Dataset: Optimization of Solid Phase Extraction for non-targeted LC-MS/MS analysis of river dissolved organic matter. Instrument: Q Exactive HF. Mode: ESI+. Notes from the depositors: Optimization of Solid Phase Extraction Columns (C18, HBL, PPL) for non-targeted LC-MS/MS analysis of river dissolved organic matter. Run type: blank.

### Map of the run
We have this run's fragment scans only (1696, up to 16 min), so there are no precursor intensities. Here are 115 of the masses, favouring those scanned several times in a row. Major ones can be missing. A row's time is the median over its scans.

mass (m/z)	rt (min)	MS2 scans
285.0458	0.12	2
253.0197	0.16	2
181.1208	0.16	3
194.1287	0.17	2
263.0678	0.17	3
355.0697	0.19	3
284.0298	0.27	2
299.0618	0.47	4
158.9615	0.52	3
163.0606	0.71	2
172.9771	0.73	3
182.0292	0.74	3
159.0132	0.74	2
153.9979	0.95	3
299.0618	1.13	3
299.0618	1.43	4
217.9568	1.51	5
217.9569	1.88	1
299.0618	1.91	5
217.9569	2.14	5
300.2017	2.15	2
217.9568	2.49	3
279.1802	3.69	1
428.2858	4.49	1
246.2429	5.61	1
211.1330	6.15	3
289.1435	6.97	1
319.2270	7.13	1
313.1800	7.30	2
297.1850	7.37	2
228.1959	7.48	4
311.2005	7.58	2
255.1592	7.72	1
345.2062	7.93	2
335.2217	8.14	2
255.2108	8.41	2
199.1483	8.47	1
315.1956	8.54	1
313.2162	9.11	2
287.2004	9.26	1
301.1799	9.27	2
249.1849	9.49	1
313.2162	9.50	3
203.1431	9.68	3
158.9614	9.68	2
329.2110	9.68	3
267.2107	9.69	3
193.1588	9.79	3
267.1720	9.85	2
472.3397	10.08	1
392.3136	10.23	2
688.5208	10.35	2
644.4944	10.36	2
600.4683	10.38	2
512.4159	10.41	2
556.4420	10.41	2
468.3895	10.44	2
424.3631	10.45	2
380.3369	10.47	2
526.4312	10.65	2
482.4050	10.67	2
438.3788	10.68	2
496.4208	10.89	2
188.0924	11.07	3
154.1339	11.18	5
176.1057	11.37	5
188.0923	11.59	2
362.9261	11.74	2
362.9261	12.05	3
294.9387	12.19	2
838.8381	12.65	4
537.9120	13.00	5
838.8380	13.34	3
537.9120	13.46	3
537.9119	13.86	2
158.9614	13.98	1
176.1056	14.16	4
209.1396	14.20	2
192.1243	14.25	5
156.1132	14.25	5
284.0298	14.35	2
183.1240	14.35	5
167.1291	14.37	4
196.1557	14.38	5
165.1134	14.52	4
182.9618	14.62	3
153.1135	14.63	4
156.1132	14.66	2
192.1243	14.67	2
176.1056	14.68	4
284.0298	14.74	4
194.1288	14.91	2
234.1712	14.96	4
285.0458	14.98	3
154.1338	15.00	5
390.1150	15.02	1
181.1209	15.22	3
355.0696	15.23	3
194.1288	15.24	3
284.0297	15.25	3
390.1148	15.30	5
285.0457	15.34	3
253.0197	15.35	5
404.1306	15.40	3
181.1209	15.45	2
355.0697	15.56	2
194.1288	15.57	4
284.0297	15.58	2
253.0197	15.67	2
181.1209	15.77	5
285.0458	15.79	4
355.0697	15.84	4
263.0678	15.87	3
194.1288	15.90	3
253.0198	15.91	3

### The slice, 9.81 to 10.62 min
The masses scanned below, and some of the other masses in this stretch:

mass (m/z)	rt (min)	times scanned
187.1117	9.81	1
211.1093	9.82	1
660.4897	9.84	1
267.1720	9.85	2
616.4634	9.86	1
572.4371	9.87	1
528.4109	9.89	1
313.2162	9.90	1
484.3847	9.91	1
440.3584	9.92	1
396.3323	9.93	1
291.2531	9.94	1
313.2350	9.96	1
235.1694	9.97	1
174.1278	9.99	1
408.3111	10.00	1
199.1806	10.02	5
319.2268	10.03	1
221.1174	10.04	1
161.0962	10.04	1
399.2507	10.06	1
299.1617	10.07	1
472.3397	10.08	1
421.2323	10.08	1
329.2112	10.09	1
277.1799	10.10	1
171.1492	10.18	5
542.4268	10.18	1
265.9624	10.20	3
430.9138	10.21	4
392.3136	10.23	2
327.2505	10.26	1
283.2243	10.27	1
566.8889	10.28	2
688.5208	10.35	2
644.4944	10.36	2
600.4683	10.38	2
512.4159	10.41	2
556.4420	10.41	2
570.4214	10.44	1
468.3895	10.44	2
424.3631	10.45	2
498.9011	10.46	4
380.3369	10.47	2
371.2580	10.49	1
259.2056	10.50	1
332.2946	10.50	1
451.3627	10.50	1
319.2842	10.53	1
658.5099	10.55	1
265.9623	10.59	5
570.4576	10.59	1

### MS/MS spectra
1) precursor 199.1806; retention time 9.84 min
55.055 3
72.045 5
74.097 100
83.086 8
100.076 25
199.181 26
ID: C11H23N2O+; most likely C11H22N2O as [M+H]+. No structure assigned.
Assigned peaks: m/z 72.045 C3H6NO+; m/z 74.097 C4H12N+; m/z 83.086 C6H11+; m/z 100.076 C5H10NO+ (C6H13N lost); m/z 199.181 C11H23N2O+ (precursor)
Structure candidates for C11H22N2O [M+H]+, most likely first: 20% 3-cyclohexyl-1,1-diethylurea, CCN(CC)C(=O)NC1CCCCC1; 80% none of these

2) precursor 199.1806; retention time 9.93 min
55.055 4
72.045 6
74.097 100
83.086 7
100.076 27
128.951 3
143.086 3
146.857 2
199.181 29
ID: C11H23N2O+; most likely C11H22N2O as [M+H]+. No structure assigned. Likely class: Organic carbonic acids and derivatives.
Assigned peaks: m/z 72.045 C3H6NO+; m/z 74.097 C4H12N+; m/z 83.086 C6H11+; m/z 100.076 C5H10NO+ (C6H13N lost); m/z 199.181 C11H23N2O+ (precursor)
Structure candidates for C11H22N2O [M+H]+, most likely first: 20% 3-cyclohexyl-1,1-diethylurea, CCN(CC)C(=O)NC1CCCCC1; 80% none of these

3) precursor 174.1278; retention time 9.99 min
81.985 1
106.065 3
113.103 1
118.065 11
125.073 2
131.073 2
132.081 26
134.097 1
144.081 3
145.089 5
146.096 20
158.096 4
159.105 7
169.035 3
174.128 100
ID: Tentative: 2,2,4-Trimethyl-1,2-dihydroquinoline (C12H15N, [M+H]+), c1ccc2c(c1)NC(C)(C)C=C2C, or a close isomer.
Assigned peaks: m/z 118.065 C8H8N+ (C4H8 lost); m/z 132.081 C9H10N+ (C3H6 lost); m/z 144.081 C10H10N+ (C2H6 lost); m/z 145.089 C10H11N+•; m/z 158.096 C11H12N+ (CH4 lost); m/z 159.105 C11H13N+•; m/z 174.128 C12H16N+ (precursor)

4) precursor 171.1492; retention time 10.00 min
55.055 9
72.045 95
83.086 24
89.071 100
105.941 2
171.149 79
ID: C9H19N2O+; most likely C9H18N2O as [M+H]+. No structure assigned.
Assigned peaks: m/z 55.055 C4H7+; m/z 72.045 C3H6NO+ (C6H13N lost); m/z 83.086 C6H11+ (C3H8N2O lost); m/z 89.071 C3H9N2O+ (C6H10 lost); m/z 171.149 C9H19N2O+ (precursor)
Structure candidates for C9H18N2O [M+H]+, most likely first: 24% 3-Cyclohexyl-1,1-dimethylurea, CN(C)C(=O)NC1CCCCC1; 76% none of these

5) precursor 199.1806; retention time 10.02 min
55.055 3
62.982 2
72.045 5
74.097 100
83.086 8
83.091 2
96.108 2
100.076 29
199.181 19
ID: C11H23N2O+; most likely C11H22N2O as [M+H]+. No structure assigned.
Assigned peaks: m/z 72.045 C3H6NO+; m/z 74.097 C4H12N+; m/z 83.086 C6H11+; m/z 100.076 C5H10NO+ (C6H13N lost); m/z 199.181 C11H23N2O+ (precursor)
Structure candidates for C11H22N2O [M+H]+, most likely first: 20% 3-cyclohexyl-1,1-diethylurea, CCN(CC)C(=O)NC1CCCCC1; 80% none of these

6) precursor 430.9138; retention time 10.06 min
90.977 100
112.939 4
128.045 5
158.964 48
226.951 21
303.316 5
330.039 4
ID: Likely salt cluster ion.

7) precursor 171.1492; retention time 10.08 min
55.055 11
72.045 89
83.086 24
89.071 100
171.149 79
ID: C9H19N2O+; most likely C9H18N2O as [M+H]+. No structure assigned.
Assigned peaks: m/z 55.055 C4H7+; m/z 72.045 C3H6NO+ (C6H13N lost); m/z 83.086 C6H11+ (C3H8N2O lost); m/z 89.071 C3H9N2O+ (C6H10 lost); m/z 171.149 C9H19N2O+ (precursor)
Structure candidates for C9H18N2O [M+H]+, most likely first: 24% 3-Cyclohexyl-1,1-dimethylurea, CN(C)C(=O)NC1CCCCC1; 76% none of these

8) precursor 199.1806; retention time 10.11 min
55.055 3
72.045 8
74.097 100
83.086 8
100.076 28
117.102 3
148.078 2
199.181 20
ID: C11H23N2O+; most likely C11H22N2O as [M+H]+. No structure assigned. Likely class: Organic carbonic acids and derivatives.
Assigned peaks: m/z 72.045 C3H6NO+; m/z 74.097 C4H12N+; m/z 83.086 C6H11+; m/z 100.076 C5H10NO+ (C6H13N lost); m/z 199.181 C11H23N2O+ (precursor)
Structure candidates for C11H22N2O [M+H]+, most likely first: 20% 3-cyclohexyl-1,1-diethylurea, CCN(CC)C(=O)NC1CCCCC1; 80% none of these

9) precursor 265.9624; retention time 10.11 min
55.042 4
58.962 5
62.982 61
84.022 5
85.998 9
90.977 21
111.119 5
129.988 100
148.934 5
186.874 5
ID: Likely inorganic or metal-containing ion.

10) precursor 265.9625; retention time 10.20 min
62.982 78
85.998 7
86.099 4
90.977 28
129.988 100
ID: Likely inorganic or metal-containing ion.

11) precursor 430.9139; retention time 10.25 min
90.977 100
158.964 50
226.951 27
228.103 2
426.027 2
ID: Likely salt cluster ion.

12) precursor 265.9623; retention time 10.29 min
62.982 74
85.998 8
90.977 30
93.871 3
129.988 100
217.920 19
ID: Likely inorganic or metal-containing ion.

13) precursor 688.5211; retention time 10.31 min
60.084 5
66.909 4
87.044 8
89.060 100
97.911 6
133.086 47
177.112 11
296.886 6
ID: C34H74NO12+; most likely C34H70O12 as [M+NH4]+. No structure assigned.
Assigned peaks: m/z 87.044 C4H7O2+; m/z 89.060 C4H9O2+; m/z 133.086 C6H13O3+; m/z 177.112 C8H17O4+
Structure candidates for C34H70O12 [M+NH4]+, most likely first: 36% CCCCCCCCCCCCOCCOCCOCCOCCOCCOCCOCCOCCOCCOCCOCCO; 4% CCCCCCCCCCC(C)OCCOCCOCCOCCOCCOCCOCCOCCOCCOCCOCCO (in silico); 60% none of these

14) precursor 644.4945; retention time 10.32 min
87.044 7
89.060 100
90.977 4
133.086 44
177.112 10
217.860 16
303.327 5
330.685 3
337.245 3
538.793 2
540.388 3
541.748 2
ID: C32H70NO11+; most likely C32H66O11 as [M+NH4]+. No structure assigned.
Assigned peaks: m/z 87.044 C4H7O2+; m/z 89.060 C4H9O2+; m/z 133.086 C6H13O3+; m/z 177.112 C8H17O4+
Structure candidates for C32H66O11 [M+NH4]+, most likely first: 37% CCCCCCCCCCCCOCCOCCOCCOCCOCCOCCOCCOCCOCCOCCO; 6% CC(C)CC(C)CC(CC(C)C)OCCOCCOCCOCCOCCOCCOCCOCCOCCOCCO; 4% CCCCCCCCCCC(C)OCCOCCOCCOCCOCCOCCOCCOCCOCCOCCO (in silico); 53% none of these

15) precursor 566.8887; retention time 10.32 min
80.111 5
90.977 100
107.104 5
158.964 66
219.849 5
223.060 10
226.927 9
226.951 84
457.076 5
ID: Likely salt cluster ion.

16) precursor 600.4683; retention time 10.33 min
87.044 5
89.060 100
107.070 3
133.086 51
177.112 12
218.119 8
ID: Likely Polidocanol, CCCCCCCCCCCCOCCOCCOCCOCCOCCOCCOCCOCCOCCO or a close isomer (C30H62O10, [M+NH4]+).
Assigned peaks: m/z 87.044 C4H7O2+; m/z 89.060 C4H9O2+; m/z 133.086 C6H13O3+; m/z 177.112 C8H17O4+; m/z 218.119 C13H16NO2+

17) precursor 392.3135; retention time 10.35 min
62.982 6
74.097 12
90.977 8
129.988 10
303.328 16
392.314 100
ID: Best ion formula, uncertain: C22H43NNaO3+. Another ion of the same compound would help confirm this.

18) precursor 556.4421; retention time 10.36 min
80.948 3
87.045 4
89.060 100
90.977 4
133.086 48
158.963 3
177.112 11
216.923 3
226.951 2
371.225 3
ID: Likely Octaethylene glycol monododecyl ether, CCCCCCCCCCCCOCCOCCOCCOCCOCCOCCOCCOCCO or a close isomer (C28H58O9, [M+NH4]+). Likely class: Organooxygen compounds.
Assigned peaks: m/z 87.045 C4H7O2+; m/z 89.060 C4H9O2+; m/z 133.086 C6H13O3+; m/z 177.112 C8H17O4+

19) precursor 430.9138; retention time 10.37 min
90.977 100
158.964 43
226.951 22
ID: Likely salt cluster ion.

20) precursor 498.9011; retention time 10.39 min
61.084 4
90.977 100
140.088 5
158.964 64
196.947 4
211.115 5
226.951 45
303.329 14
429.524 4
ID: Likely salt cluster ion.

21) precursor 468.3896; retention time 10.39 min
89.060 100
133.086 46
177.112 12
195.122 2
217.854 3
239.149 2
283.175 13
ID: C24H54NO7+; most likely C24H50O7 as [M+NH4]+. No structure assigned.
Assigned peaks: m/z 283.175 C12H27O7+
Structure candidates for C24H50O7 [M+NH4]+, most likely first: 38% Hexaethylene glycol monododecyl ether, CCCCCCCCCCCCOCCOCCOCCOCCOCCOCCO; 5% CCCCCCCCCCC(C)OCCOCCOCCOCCOCCOCCO (in silico); 57% none of these

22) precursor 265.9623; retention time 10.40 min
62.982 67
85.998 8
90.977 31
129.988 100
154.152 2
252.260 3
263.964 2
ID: Likely inorganic or metal-containing ion.

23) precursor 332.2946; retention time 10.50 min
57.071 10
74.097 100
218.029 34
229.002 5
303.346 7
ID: Best ion formula, uncertain: C22H38NO+.
Assigned peaks: m/z 57.071 C4H9+; m/z 74.097 C4H12N+

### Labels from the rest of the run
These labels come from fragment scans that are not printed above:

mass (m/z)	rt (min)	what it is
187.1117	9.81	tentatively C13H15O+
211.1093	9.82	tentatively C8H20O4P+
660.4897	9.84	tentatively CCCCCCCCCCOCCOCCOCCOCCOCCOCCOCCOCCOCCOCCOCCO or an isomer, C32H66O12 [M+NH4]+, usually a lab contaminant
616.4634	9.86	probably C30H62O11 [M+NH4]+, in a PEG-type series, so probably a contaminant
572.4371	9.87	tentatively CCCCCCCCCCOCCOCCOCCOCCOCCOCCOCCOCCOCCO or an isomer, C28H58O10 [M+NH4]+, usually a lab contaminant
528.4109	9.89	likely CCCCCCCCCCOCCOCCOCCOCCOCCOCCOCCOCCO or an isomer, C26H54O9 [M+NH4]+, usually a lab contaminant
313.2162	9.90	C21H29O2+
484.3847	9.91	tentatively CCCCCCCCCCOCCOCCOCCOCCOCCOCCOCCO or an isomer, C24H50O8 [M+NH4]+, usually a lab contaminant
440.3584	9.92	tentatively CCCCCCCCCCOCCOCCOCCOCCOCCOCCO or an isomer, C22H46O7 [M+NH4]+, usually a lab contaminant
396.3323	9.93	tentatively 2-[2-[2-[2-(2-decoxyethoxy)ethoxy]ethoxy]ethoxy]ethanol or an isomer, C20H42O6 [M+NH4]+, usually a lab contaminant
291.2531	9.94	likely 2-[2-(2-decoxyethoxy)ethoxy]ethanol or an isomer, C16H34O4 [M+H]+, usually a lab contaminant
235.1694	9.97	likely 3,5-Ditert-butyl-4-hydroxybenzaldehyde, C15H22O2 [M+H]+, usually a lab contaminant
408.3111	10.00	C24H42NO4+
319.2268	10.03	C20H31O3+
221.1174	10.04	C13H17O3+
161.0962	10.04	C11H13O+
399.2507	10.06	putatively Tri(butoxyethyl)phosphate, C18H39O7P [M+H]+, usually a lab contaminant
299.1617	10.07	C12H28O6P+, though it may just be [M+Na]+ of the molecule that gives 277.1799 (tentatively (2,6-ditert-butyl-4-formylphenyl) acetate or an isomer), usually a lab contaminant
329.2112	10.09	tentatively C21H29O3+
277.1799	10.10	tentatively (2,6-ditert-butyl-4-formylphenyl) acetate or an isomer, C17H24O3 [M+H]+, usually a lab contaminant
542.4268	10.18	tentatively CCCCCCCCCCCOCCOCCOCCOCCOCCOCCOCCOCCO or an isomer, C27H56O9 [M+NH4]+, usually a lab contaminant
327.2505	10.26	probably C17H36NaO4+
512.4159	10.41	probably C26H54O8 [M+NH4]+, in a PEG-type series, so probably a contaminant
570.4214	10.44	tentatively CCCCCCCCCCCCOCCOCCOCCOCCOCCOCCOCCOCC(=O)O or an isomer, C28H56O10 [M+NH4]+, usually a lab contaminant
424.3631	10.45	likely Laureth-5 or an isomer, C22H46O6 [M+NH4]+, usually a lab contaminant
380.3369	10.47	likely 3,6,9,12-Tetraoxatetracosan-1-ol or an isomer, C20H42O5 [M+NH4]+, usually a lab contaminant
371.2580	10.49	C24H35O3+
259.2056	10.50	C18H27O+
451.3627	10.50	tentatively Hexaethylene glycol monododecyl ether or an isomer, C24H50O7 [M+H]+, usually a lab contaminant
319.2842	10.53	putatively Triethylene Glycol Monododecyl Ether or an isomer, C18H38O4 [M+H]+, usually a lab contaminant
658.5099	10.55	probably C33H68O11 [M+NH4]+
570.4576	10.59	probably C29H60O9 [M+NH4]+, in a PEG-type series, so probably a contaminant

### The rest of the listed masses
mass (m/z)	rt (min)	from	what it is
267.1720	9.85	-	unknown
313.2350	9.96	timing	probably [M+Na]+ of the molecule that gives 291.2531 (likely 2-[2-(2-decoxyethoxy)ethoxy]ethanol or an isomer), usually a lab contaminant
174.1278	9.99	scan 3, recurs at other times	tentatively 2,2,4-Trimethyl-1,2-dihydroquinoline or an isomer, C12H15N [M+H]+, usually a lab contaminant (perhaps background, or a peak's tail)
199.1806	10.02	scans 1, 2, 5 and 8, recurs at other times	probably C11H22N2O [M+H]+ (perhaps background, or a peak's tail)
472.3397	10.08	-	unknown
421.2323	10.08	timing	probably [M+Na]+ of the molecule that gives 399.2507 (putatively Tri(butoxyethyl)phosphate), usually a lab contaminant
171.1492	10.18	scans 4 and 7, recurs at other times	probably C9H18N2O [M+H]+ (perhaps background, or a peak's tail)
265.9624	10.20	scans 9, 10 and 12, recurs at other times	probably an inorganic or metal-containing ion (perhaps background, or a peak's tail)
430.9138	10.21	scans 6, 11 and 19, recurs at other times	probably a salt cluster ion (perhaps background, or a peak's tail)
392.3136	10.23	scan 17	tentatively C22H43NNaO3+
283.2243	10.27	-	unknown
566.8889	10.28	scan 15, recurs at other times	probably a salt cluster ion (perhaps background, or a peak's tail)
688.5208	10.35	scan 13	probably C34H70O12 [M+NH4]+, in a PEG-type series, so probably a contaminant
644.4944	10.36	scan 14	probably C32H66O11 [M+NH4]+, in a PEG-type series, so probably a contaminant
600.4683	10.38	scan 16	likely Polidocanol or an isomer, C30H62O10 [M+NH4]+, usually a lab contaminant
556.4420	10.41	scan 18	likely Octaethylene glycol monododecyl ether or an isomer, C28H58O9 [M+NH4]+, usually a lab contaminant
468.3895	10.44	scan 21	probably C24H50O7 [M+NH4]+, in a PEG-type series, so probably a contaminant
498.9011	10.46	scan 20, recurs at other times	probably a salt cluster ion (perhaps background, or a peak's tail)
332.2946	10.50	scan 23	tentatively C22H38NO+
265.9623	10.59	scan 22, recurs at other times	probably an inorganic or metal-containing ion (perhaps background, or a peak's tail)

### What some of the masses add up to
- At 9.94 min, 2 masses probably come from one molecule, likely 2-[2-(2-decoxyethoxy)ethoxy]ethanol or an isomer (C16H34O4), usually a lab contaminant: 291.2531 [M+H]+ and 313.2350 [M+Na]+.
- At 10.06 min, 2 masses probably come from one molecule, putatively Tri(butoxyethyl)phosphate (C18H39O7P), usually a lab contaminant: 399.2507 [M+H]+ and 421.2323 [M+Na]+.